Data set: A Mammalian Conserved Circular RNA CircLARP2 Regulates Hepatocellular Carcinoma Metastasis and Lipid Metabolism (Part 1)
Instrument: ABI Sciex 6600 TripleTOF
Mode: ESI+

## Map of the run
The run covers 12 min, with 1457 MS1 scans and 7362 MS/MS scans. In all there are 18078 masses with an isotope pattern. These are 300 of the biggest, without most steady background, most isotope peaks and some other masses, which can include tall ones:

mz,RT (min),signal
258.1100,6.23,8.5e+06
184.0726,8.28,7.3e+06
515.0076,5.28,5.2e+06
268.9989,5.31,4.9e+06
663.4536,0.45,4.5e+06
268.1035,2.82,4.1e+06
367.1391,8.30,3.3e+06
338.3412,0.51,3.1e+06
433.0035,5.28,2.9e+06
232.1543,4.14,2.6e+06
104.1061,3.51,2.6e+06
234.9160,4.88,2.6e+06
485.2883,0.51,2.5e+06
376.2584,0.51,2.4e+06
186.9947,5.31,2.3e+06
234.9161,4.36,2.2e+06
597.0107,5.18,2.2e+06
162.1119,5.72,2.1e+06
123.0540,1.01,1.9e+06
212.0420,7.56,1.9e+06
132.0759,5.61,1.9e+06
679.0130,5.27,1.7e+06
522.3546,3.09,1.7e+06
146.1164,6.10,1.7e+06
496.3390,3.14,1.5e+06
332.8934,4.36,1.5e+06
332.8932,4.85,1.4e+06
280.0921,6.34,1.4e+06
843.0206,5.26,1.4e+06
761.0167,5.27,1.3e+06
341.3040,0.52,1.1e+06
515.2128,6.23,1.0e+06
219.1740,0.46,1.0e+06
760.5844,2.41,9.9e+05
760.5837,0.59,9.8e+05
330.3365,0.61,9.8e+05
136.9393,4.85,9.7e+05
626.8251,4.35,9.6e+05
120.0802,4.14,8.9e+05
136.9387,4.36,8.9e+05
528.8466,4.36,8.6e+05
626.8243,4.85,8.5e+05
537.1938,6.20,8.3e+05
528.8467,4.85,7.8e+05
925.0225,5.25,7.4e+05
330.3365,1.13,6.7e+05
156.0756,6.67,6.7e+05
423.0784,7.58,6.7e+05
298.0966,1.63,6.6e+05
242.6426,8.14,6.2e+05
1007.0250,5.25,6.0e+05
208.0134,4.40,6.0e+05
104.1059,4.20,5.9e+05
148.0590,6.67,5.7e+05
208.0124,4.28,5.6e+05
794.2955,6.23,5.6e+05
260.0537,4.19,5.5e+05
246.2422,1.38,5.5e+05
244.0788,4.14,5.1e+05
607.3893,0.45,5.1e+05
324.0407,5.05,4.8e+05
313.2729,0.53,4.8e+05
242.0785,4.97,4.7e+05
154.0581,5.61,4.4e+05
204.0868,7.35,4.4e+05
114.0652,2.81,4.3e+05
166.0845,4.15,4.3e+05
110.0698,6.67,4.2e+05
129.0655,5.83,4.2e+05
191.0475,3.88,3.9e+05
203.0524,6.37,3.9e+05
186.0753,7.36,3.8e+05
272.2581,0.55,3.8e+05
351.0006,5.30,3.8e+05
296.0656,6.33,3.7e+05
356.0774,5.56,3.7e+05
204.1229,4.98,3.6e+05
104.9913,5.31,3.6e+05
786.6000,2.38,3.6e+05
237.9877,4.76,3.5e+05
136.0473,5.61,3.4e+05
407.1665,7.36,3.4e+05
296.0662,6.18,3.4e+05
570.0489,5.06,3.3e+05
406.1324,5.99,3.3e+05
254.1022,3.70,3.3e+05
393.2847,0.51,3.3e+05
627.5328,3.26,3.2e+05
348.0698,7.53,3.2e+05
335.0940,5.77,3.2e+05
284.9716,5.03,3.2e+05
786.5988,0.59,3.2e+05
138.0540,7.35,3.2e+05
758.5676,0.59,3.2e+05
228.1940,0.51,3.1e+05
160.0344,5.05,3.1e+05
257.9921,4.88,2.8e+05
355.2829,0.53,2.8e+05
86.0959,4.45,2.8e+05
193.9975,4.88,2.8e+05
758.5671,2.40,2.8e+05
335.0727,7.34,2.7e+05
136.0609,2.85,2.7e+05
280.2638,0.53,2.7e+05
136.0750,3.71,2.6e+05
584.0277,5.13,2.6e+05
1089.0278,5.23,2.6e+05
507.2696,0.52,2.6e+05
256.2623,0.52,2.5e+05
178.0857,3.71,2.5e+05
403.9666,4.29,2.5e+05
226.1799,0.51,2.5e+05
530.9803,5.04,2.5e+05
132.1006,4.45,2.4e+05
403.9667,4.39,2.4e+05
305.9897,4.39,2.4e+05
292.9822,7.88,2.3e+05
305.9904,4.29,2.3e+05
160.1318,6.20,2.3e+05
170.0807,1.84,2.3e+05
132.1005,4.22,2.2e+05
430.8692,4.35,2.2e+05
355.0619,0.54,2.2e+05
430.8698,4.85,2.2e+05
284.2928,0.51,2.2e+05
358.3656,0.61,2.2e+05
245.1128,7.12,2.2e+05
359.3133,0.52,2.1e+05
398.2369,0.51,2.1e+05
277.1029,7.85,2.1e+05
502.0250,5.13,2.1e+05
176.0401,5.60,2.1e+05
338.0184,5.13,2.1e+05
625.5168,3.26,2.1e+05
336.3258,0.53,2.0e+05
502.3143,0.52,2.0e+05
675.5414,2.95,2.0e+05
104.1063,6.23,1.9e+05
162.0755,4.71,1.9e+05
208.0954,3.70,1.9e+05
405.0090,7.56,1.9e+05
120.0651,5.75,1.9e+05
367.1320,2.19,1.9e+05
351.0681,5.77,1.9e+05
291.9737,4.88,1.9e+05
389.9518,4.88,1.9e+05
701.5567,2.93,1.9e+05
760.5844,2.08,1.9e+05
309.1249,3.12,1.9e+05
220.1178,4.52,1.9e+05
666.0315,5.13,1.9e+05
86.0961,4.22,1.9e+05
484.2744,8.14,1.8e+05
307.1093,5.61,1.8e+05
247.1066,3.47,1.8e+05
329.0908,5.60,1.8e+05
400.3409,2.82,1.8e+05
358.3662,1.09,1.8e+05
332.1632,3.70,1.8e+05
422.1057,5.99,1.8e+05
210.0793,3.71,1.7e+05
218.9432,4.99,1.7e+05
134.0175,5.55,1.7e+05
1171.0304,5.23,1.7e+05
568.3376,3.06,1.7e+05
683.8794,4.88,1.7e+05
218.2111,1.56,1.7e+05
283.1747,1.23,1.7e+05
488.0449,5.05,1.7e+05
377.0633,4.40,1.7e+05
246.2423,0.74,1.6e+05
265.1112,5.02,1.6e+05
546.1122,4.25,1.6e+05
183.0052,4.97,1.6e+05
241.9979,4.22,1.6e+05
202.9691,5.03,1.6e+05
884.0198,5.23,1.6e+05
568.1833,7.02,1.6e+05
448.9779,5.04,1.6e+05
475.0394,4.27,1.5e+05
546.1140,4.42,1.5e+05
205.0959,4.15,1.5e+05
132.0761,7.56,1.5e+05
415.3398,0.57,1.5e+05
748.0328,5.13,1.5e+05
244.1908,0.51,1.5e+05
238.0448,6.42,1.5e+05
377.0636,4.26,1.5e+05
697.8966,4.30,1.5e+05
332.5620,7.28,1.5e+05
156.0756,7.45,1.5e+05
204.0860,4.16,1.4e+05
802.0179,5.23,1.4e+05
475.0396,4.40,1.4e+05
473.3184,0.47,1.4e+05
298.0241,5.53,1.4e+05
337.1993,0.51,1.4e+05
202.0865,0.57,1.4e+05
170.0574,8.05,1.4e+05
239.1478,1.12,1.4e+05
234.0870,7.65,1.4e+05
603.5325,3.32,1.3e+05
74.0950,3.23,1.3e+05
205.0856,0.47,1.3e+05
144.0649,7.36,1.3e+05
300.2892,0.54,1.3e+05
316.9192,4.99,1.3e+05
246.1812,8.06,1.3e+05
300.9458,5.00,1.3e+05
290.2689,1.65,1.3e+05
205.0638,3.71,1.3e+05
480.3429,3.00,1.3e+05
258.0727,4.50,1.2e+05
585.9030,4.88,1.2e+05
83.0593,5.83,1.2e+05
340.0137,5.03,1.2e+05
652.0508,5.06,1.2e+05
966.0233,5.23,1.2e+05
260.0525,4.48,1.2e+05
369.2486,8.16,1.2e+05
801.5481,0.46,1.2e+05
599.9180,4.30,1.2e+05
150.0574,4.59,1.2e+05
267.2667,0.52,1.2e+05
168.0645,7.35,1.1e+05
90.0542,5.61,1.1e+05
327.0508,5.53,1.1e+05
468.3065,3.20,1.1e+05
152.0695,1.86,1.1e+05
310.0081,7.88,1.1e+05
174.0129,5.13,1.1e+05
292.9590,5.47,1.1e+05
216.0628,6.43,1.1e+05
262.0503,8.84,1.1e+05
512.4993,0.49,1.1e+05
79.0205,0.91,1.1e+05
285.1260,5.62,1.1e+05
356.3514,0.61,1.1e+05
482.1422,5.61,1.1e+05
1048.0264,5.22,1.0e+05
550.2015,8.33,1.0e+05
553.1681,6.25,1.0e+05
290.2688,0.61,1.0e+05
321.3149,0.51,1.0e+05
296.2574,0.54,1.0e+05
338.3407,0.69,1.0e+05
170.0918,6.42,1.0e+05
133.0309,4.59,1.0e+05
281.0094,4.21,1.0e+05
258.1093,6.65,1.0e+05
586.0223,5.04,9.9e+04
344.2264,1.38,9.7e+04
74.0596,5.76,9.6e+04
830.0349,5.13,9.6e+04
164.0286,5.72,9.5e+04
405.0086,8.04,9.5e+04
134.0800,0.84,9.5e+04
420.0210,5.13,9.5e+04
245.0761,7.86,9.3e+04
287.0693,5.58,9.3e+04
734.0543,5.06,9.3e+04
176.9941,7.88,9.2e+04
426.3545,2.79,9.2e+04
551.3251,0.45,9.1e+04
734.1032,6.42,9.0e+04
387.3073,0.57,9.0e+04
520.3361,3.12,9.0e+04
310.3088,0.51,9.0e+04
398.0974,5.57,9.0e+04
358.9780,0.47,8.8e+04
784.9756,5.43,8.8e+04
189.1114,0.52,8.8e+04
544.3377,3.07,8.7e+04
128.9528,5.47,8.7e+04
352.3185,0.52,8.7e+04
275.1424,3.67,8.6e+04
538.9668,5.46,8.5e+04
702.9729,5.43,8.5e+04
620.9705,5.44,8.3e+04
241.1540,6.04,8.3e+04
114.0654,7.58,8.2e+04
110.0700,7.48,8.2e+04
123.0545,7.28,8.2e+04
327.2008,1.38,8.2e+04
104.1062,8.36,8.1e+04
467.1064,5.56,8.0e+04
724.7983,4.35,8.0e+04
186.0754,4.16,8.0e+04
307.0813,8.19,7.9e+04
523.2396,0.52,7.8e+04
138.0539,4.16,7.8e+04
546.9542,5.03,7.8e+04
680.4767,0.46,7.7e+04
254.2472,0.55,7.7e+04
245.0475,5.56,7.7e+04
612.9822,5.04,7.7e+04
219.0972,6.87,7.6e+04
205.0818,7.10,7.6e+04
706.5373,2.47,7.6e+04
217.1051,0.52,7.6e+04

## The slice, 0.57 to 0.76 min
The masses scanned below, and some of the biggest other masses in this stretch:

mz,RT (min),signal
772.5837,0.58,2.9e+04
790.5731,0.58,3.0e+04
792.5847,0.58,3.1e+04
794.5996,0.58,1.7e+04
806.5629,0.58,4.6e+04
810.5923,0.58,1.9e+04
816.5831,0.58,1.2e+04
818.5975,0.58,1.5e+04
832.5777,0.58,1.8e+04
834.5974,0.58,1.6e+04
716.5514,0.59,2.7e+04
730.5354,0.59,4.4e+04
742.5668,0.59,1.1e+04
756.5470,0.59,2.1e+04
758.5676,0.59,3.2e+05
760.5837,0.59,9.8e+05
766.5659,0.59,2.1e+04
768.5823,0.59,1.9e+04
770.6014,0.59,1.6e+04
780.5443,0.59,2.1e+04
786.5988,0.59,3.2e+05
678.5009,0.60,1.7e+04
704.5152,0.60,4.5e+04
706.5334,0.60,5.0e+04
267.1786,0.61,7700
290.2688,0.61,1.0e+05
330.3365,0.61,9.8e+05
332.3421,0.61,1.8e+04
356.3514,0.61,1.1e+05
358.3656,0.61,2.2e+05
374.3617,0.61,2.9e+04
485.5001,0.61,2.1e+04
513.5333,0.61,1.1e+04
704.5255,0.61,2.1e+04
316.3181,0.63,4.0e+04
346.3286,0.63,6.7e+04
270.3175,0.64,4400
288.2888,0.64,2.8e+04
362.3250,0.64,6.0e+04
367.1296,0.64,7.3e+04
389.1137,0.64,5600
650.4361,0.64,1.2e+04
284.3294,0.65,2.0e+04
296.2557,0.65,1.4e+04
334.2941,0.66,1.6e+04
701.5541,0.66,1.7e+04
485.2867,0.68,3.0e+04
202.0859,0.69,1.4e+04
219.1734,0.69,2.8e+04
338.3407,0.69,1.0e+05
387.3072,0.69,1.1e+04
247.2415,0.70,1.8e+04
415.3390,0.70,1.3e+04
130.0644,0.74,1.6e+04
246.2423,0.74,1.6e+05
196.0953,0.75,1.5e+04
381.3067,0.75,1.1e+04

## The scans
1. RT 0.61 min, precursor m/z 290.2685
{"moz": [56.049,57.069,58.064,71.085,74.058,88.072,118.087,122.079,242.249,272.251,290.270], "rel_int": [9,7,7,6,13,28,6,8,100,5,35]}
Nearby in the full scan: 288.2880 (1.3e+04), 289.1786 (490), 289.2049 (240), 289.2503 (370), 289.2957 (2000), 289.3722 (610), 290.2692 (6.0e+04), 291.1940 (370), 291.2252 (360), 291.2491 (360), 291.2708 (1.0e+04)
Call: Tentatively N,N-bis(2-hydroxyethyl)dodecan-1-amine oxide, CCCCCCCCCCCC[N+]([O-])(CCO)CCO or a related isomer (C16H35NO3, [M+H]+). Class: Organonitrogen compounds.
Ranked candidates for C16H35NO3 [M+H]+:
  N,N-bis(2-hydroxyethyl)dodecan-1-amine oxide, CCCCCCCCCCCC[N+]([O-])(CCO)CCO: 31%
  none of these: 69%
Peak assignments:
  m/z 290.270 precursor
  m/z 242.249 C15H32NO+ loss of CH4O2
  m/z 122.079 C4H12NO3+ loss of C12H24
  m/z 118.087 C5H12NO2+ loss of C11H24O
  m/z 71.085 C5H11+
  m/z 58.064 C3H8N+
  m/z 57.069 C4H9+
  m/z 56.049 C3H6N+

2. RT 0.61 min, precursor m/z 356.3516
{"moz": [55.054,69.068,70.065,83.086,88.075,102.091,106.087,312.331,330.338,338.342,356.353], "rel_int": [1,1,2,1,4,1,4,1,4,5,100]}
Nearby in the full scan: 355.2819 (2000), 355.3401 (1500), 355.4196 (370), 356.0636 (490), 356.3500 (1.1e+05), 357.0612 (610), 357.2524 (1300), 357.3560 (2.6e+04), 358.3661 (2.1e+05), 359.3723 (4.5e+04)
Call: Ion formula C22H46NO2+; adduct and structure open.
Peak assignments:
  m/z 356.353 precursor
  m/z 338.342 C22H44NO+ loss of H2O
  m/z 330.338 C20H44NO2+ loss of C2H2
  m/z 106.087 C4H12NO2+
  m/z 102.091 C5H12NO+
  m/z 88.075 C4H10NO+
  m/z 83.086 C6H11+
  m/z 70.065 C4H8N+
  m/z 69.068 C5H9+
  m/z 55.054 C4H7+

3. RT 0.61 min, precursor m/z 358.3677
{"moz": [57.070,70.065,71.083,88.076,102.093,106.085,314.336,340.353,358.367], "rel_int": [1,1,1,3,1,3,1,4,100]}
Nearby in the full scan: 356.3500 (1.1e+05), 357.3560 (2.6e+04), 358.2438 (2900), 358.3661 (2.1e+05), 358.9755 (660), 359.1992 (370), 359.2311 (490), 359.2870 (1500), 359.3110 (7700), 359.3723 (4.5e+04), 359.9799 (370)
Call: Ion formula C22H48NO2+; adduct and structure open.
Peak assignments:
  m/z 358.367 precursor
  m/z 57.070 C4H9+

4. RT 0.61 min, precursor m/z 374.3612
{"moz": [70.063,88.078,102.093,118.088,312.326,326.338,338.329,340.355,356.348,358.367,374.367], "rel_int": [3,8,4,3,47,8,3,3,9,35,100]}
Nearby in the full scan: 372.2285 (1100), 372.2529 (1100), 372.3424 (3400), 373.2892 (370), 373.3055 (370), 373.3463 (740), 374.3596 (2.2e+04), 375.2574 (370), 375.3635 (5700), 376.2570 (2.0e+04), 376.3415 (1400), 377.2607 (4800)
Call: Tentative formulas, best first: C22H48NO3+ 0.90. If right, neutral C22H47NO3, [M+H]+. Assuming C22H48NO3+: assigned ions: 312.326 C20H42NO+, 102.093 C5H12NO+.

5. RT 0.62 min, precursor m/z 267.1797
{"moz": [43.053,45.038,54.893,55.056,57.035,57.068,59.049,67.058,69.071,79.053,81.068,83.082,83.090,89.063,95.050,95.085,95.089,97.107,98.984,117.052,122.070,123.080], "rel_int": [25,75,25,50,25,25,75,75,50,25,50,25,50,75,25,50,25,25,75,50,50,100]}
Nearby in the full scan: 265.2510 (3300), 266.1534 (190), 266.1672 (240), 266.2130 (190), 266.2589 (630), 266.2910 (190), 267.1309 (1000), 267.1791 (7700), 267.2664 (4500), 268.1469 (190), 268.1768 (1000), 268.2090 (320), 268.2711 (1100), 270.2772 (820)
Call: By mass alone: 69.071 C5H9+, 59.049 C3H7O+, 57.035 C3H5O+, 43.053 C3H7+.

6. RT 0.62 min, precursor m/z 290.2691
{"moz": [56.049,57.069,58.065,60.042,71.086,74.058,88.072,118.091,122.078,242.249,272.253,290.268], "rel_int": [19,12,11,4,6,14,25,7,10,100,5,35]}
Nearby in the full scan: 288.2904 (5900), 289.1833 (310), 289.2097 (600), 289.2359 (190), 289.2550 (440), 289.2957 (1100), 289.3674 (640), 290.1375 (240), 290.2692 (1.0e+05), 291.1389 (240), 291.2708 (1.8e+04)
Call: Tentatively N,N-bis(2-hydroxyethyl)dodecan-1-amine oxide, CCCCCCCCCCCC[N+]([O-])(CCO)CCO or a related isomer (C16H35NO3, [M+H]+). Class: Organonitrogen compounds. This scan alone may not settle the call.
Peak assignments:
  m/z 290.268 precursor
  m/z 242.249 C15H32NO+ loss of CH4O2
  m/z 71.086 C5H11+
  m/z 58.065 C3H8N+
  m/z 57.069 C4H9+
  m/z 56.049 C3H6N+

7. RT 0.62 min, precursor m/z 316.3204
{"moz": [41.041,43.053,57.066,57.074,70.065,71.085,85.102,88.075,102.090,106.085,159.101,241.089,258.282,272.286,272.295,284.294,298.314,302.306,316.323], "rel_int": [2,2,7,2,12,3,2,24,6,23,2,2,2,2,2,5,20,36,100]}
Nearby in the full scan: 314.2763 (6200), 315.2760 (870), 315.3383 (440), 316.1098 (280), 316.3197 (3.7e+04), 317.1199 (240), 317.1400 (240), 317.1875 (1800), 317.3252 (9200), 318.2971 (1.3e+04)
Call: Ion formula C19H42NO2+; adduct and structure open.
Ranked candidates:
  2-[2-hydroxyethyl(pentadecyl)amino]ethanol, CCCCCCCCCCCCCCCN(CCO)CCO as [M+H]+: 53%
  FA 19:0, CCCCCCCCCCCCCCCCCCC(=O)O as [M+NH4]+: 4%
  none of these: 43%
Peak assignments:
  m/z 316.323 precursor
  m/z 302.306 C18H40NO2+ loss of CH2
  m/z 284.294 C18H38NO+ loss of CH4O
  m/z 272.295 C17H38NO+ loss of C2H4O
  m/z 106.085 C4H12NO2+
  m/z 102.090 C5H12NO+
  m/z 88.075 C4H10NO+
  m/z 85.102 C6H13+
  m/z 71.085 C5H11+
  m/z 70.065 C4H8N+
  m/z 43.053 C3H7+

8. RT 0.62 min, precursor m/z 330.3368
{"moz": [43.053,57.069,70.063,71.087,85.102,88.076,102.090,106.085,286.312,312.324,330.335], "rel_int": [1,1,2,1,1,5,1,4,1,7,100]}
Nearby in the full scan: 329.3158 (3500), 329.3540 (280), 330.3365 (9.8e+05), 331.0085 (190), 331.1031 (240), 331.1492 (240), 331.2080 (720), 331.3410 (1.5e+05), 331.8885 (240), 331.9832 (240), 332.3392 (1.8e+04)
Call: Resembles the [M+H]+ spectrum of Lauryldiethanolamine (CCCCCCCCCCCCN(CCO)CCO, m/z 274.2741); the precursor differs by +C4H8. (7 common, 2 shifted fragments) Ion C20H44NO2+, neutral C20H43NO2. Reads as C4H8 more (longer chain). The formula is firmer than the structure.
Peak assignments:
  m/z 330.335 precursor
  m/z 312.324 C20H42NO+ loss of H2O
  m/z 286.312 C18H40NO+ loss of C2H4O
  m/z 106.085 C4H12NO2+
  m/z 102.090 C5H12NO+
  m/z 88.076 C4H10NO+
  m/z 85.102 C6H13+
  m/z 71.087 C5H11+
  m/z 57.069 C4H9+

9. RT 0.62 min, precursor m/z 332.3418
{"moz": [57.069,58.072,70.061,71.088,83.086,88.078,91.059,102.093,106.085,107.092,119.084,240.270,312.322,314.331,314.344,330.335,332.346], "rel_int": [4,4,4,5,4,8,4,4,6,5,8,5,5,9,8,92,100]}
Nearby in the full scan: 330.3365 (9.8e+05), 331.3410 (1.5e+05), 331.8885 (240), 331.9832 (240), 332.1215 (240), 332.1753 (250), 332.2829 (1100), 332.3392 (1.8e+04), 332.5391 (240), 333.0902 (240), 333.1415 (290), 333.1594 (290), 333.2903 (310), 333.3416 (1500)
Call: Best ion formula, uncertain: C20H44NO2+. What was isolated is the M+2 isotope of that ion.

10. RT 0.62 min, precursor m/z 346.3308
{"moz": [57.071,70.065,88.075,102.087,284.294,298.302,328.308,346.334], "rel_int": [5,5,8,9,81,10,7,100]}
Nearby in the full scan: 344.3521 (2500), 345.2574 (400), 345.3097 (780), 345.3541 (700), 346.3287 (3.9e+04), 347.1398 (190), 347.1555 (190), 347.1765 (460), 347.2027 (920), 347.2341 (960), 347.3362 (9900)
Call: Ion formula C20H44NO3+; adduct and structure open. This scan alone may not settle the call.
Ranked candidates for C20H43NO3 [M+H]+:
  2-[2-(2-hydroxyethoxy)ethyl-tetradecylamino]ethanol, CCCCCCCCCCCCCCN(CCO)CCOCCO: 48%
  none of these: 52%
Peak assignments:
  m/z 346.334 precursor
  m/z 284.294 C18H38NO+ loss of C2H6O2
  m/z 88.075 C4H10NO+
  m/z 70.065 C4H8N+
  m/z 57.071 C4H9+

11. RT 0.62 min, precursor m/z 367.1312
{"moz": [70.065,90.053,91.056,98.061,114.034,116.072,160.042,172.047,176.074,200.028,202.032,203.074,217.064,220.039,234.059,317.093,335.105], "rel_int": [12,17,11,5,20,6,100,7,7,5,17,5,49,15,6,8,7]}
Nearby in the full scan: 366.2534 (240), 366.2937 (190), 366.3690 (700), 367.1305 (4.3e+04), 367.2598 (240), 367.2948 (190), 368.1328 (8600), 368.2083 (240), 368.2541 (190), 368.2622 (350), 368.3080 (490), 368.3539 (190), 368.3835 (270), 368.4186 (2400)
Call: Tentatively COC(=O)C(NC(=O)Cc1ccccc1)C1NC(C(=O)O)C(C)(C)S1 or a related isomer (C17H22N2O5S, [M+H]+).
Ranked candidates for C17H22N2O5S [M+H]+:
  COC(=O)C(NC(=O)Cc1ccccc1)C1NC(C(=O)O)C(C)(C)S1: 29%
  none of these: 71%
Peak assignments:
  m/z 335.105 C16H19N2O4S+ loss of CH4O
  m/z 317.093 C16H17N2O3S+
  m/z 234.059 C12H12NO2S+ loss of C5H11NO3
  m/z 203.074 C9H15O3S+ loss of C8H8N2O2
  m/z 202.032 C11H8NOS+ loss of C6H15NO4
  m/z 176.074 C7H14NO2S+ loss of C10H9NO3
  m/z 160.042 C6H10NO2S+
  m/z 116.072 C5H10NO2+
  m/z 98.061 C5H8NO+
  m/z 91.056 C4H11S+
  m/z 90.053 C3H8NO2+
  m/z 70.065 C4H8N+

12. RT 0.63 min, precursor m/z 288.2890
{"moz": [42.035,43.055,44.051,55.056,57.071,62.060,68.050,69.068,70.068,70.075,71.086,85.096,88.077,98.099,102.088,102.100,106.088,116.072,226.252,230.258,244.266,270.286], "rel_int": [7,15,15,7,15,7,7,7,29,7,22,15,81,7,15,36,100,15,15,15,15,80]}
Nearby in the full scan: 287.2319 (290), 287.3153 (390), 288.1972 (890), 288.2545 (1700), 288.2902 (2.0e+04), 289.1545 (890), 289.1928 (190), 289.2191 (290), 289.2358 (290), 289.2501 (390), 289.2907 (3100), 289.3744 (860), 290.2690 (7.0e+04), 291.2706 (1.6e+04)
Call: By mass alone: 71.086 C5H11+, 69.068 C5H9+, 68.050 C4H6N+, 62.060 C2H8NO+, 57.071 C4H9+, 43.055 C3H7+, 42.035 C2H4N+.

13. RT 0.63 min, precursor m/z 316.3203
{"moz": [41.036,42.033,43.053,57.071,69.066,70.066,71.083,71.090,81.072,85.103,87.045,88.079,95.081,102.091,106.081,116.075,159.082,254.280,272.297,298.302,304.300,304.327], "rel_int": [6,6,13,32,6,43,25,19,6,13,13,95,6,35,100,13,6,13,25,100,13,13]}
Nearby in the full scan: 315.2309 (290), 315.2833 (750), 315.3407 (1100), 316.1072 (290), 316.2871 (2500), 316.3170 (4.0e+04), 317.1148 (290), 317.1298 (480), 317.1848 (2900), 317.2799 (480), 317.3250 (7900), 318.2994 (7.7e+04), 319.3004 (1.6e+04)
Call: By mass alone: 87.045 C4H7O2+, 70.066 C4H8N+, 57.071 C4H9+, 42.033 C2H4N+.

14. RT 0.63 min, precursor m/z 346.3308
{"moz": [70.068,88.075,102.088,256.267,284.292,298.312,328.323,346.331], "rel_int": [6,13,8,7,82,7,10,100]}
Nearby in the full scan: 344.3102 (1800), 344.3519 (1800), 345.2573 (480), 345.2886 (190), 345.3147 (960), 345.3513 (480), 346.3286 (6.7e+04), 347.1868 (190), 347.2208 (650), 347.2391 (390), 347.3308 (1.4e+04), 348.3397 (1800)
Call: Ion formula C20H44NO3+; adduct and structure open. This scan alone may not settle the call.
Ranked candidates for C20H43NO3 [M+H]+:
  2-[2-(2-hydroxyethoxy)ethyl-tetradecylamino]ethanol, CCCCCCCCCCCCCCN(CCO)CCOCCO: 48%
  none of these: 52%
Peak assignments:
  m/z 346.331 precursor
  m/z 328.323 C20H42NO2+ loss of H2O
  m/z 298.312 C19H40NO+ loss of CH4O2
  m/z 284.292 C18H38NO+ loss of C2H6O2
  m/z 88.075 C4H10NO+

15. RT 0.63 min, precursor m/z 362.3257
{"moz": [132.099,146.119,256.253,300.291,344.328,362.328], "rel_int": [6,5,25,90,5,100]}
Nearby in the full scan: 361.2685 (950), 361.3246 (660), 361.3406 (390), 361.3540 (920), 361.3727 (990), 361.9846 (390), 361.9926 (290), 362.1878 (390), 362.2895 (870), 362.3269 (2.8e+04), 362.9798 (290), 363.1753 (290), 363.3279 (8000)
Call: Tentatively CCCCCCCCCCCCN(CCOCCO)CCOCCO or a related isomer (C20H43NO4, [M+H]+). Class: Organonitrogen compounds. This scan alone may not settle the call.
Peak assignments:
  m/z 362.328 precursor
  m/z 300.291 C18H38NO2+ loss of C2H6O2

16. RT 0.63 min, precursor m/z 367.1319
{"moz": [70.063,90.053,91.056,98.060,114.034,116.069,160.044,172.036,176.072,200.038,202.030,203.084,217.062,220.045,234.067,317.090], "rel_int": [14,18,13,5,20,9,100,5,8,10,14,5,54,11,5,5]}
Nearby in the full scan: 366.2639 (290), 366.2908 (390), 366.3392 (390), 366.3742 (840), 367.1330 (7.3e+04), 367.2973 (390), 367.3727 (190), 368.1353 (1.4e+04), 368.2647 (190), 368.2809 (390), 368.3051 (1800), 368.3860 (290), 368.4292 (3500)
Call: Tentatively COC(=O)C(NC(=O)Cc1ccccc1)C1NC(C(=O)O)C(C)(C)S1 or a related isomer (C17H22N2O5S, [M+H]+).
Ranked candidates for C17H22N2O5S [M+H]+:
  COC(=O)C(NC(=O)Cc1ccccc1)C1NC(C(=O)O)C(C)(C)S1: 29%
  none of these: 71%
Peak assignments:
  m/z 200.038 C8H10NO3S+ loss of C9H13NO2
  m/z 176.072 C10H10NO2+ loss of C7H13NO3S
  m/z 160.044 C6H10NO2S+
  m/z 116.069 C5H10NO2+
  m/z 98.060 C5H8NO+
  m/z 91.056 C4H11S+
  m/z 90.053 C3H8NO2+

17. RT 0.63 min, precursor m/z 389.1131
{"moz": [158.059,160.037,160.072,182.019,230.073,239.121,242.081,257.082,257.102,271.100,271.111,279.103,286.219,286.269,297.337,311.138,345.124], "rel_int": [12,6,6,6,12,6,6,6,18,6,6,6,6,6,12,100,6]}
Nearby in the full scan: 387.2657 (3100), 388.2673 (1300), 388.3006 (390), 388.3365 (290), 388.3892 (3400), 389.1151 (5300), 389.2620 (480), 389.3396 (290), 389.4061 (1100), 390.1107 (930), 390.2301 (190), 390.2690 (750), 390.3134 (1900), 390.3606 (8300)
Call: Elutes with scan 11, and the two masses fit one molecule, C17H22N2O5S, as [M+H]+ there and [M+Na]+ here. The ion is then C17H22N2NaO5S+.
Peak assignments:
  m/z 345.124 C16H22N2NaO3S+ loss of CO2
  m/z 311.138 C16H20N2NaO3+ loss of CH2O2S
  m/z 160.072 C8H11NNaO+
  m/z 160.037 C7H7NNaO2+

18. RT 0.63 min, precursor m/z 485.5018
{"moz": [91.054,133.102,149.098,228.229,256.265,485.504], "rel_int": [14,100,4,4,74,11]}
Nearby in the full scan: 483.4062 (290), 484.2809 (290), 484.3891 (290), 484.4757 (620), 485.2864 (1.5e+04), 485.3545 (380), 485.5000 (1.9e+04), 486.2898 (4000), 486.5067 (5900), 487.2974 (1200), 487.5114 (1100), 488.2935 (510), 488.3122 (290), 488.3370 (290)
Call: Tentative formulas, best first: C30H65N2O2+ 0.72. If right, neutral C30H64N2O2, [M+H]+. Assuming C30H65N2O2+: fragments: 256.265 C16H34NO+, 133.102 C10H13+, 91.054 C7H7+.

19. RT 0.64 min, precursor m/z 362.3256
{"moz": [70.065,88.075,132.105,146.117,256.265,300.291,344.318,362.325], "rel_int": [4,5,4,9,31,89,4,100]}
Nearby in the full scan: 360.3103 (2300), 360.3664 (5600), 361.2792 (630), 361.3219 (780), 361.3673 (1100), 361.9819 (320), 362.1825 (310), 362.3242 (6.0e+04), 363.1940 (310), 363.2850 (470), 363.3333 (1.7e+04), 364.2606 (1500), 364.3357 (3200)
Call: Tentatively CCCCCCCCCCCCN(CCOCCO)CCOCCO or a related isomer (C20H43NO4, [M+H]+). Class: Organonitrogen compounds.
Ranked candidates for C20H43NO4 [M+H]+:
  CCCCCCCCCCCCN(CCOCCO)CCOCCO: 33%
  none of these: 67%
Peak assignments:
  m/z 362.325 precursor
  m/z 344.318 C20H42NO3+ loss of H2O
  m/z 300.291 C18H38NO2+ loss of C2H6O2
  m/z 256.265 C16H34NO+ loss of C4H10O3
  m/z 146.117 C7H16NO2+
  m/z 88.075 C4H10NO+
  m/z 70.065 C4H8N+

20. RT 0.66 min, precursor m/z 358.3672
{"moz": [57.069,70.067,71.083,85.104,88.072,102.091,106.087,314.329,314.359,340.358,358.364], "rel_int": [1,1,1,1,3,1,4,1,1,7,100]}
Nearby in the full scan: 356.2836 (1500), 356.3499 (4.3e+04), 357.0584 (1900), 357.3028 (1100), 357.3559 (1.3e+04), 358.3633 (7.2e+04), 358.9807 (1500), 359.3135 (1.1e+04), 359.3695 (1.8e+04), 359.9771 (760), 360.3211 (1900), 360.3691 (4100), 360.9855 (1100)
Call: Ion formula C22H48NO2+; adduct and structure open. This scan alone may not settle the call.
Peak assignments:
  m/z 358.364 precursor
  m/z 340.358 C22H46NO+ loss of H2O
  m/z 57.069 C4H9+

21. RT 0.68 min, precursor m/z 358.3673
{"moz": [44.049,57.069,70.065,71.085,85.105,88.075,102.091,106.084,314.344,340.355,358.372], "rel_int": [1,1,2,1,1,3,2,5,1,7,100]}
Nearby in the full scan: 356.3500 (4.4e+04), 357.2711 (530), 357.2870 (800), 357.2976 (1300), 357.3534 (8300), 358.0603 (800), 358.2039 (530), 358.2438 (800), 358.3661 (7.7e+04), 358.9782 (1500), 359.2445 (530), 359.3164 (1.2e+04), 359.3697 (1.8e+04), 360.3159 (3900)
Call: Mass differences fit H2O to 340.355. By mass alone: 88.075 C4H10NO+, 71.085 C5H11+, 70.065 C4H8N+, 57.069 C4H9+, 44.049 C2H6N+.

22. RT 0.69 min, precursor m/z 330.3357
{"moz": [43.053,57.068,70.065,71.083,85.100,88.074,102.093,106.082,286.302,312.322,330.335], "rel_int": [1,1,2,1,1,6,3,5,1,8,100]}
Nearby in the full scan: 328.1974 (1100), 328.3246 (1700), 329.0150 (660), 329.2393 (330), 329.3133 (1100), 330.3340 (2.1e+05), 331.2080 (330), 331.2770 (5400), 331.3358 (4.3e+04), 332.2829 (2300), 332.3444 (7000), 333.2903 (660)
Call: Best ion formula, uncertain: C20H44NO2+. The call may need more than this one scan.

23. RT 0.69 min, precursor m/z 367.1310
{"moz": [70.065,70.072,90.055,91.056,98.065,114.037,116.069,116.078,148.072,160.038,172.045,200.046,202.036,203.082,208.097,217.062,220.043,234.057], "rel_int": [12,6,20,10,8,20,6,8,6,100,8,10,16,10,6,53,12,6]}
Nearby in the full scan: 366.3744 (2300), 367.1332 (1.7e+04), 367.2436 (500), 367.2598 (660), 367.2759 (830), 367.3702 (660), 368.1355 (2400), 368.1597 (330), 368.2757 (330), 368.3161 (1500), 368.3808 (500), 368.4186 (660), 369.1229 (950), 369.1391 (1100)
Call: C17H23N2O5S+; most likely C17H22N2O5S as [M+H]+. No structure assigned. This scan alone may not settle the call.
Ranked candidates for C17H22N2O5S [M+H]+:
  COC(=O)C(NC(=O)Cc1ccccc1)C1NC(C(=O)O)C(C)(C)S1: 34%
  none of these: 66%
Peak assignments:
  m/z 220.043 C11H10NO2S+ loss of C6H13NO3
  m/z 208.097 C11H14NO3+ loss of C6H9NO2S
  m/z 203.082 C11H11N2O2+ loss of C6H12O3S
  m/z 160.038 C9H6NO2+
  m/z 116.069 C5H10NO2+
  m/z 114.037 C5H8NS+
  m/z 90.055 C3H8NO2+
  m/z 70.065 C4H8N+

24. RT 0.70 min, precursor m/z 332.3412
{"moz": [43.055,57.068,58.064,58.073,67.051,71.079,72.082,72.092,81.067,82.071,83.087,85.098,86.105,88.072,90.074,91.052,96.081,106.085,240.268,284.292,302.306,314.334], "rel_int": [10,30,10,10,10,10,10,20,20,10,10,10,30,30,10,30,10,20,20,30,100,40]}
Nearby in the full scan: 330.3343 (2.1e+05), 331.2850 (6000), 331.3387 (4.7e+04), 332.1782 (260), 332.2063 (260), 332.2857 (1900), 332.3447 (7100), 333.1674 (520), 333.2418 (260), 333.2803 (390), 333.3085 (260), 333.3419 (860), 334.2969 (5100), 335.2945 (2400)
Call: Best ion formula, uncertain: C20H44NO2+. What was isolated is the M+2 isotope of that ion.

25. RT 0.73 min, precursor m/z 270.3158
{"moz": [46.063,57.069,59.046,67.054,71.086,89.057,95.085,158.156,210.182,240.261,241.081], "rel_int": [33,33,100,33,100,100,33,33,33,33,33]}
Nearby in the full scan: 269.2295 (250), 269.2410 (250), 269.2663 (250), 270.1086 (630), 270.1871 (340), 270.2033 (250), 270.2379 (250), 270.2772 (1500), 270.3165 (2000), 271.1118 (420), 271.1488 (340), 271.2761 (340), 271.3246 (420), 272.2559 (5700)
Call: Best ion formula, uncertain: C18H40N+. Some main peaks are unassigned, so the spectrum may be mixed. The spectrum may be mixed.

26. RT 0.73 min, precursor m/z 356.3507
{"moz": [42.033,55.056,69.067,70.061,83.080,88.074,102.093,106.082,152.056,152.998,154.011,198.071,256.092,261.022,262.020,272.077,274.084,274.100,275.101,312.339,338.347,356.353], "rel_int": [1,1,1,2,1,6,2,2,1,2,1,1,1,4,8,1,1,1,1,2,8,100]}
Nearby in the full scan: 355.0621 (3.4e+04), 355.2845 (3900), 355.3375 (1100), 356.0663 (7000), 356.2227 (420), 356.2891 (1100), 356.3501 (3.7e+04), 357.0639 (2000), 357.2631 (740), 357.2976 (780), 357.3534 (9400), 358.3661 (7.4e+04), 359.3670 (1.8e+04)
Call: Ion formula C22H46NO2+; adduct and structure open. This scan alone may not settle the call.

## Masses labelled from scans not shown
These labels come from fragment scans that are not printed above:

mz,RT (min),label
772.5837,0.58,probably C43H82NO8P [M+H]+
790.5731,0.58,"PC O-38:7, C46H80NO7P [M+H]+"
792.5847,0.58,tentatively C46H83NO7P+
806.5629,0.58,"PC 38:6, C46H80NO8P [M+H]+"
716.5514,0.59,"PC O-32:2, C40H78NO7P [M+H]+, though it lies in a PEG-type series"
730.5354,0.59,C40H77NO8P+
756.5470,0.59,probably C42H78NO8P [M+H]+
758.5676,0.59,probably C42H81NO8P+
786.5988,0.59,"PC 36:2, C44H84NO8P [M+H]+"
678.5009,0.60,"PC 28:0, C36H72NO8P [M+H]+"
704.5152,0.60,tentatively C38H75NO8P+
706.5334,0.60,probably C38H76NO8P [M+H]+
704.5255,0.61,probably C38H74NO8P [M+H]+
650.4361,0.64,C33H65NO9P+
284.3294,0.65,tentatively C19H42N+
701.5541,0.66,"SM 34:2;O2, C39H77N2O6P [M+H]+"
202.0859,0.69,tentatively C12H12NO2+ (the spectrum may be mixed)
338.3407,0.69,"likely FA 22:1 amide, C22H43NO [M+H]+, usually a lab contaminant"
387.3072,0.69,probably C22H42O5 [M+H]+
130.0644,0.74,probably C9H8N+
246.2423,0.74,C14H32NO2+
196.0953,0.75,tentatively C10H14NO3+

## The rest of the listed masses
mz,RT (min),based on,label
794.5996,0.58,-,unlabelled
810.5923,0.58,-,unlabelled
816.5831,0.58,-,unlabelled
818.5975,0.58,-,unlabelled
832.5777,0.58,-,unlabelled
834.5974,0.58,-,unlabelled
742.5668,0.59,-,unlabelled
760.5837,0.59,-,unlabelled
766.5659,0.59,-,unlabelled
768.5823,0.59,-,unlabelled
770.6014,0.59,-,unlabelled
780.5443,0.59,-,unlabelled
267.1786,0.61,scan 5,unlabelled
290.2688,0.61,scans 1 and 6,"tentatively N,N-bis(2-hydroxyethyl)dodecan-1-amine oxide or an isomer, C16H35NO3 [M+H]+, usually a lab contaminant"
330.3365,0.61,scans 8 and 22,probably C20H43NO2 [M+H]+
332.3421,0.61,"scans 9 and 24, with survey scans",probably an isotope peak of 330.3365
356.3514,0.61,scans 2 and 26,C22H46NO2+
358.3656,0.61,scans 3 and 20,C22H48NO2+
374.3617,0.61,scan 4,unlabelled
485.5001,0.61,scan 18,unlabelled
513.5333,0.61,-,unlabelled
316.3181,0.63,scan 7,C19H42NO2+
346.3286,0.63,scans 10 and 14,probably C20H44NO3+
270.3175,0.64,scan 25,tentatively C18H40N+ (the spectrum may be mixed)
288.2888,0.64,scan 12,unlabelled
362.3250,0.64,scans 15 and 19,"tentatively CCCCCCCCCCCCN(CCOCCO)CCOCCO or an isomer, C20H43NO4 [M+H]+, usually a lab contaminant"
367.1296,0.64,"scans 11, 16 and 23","tentatively COC(=O)C(NC(=O)Cc1ccccc1)C1NC(C(=O)O)C(C)(C)S1 or an isomer, C17H22N2O5S [M+H]+"
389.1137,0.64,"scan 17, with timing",probably [M+Na]+ of the molecule that gives 367.1296 (C17H22N2O5S)
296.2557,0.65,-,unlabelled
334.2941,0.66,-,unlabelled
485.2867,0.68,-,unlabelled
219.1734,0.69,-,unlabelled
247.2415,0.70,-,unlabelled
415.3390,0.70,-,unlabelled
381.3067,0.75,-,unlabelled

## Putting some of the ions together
- At 0.64 min, 2 masses probably come from one molecule, tentatively COC(=O)C(NC(=O)Cc1ccccc1)C1NC(C(=O)O)C(C)(C)S1 or an isomer (C17H22N2O5S): 367.1296 [M+H]+ and 389.1137 [M+Na]+.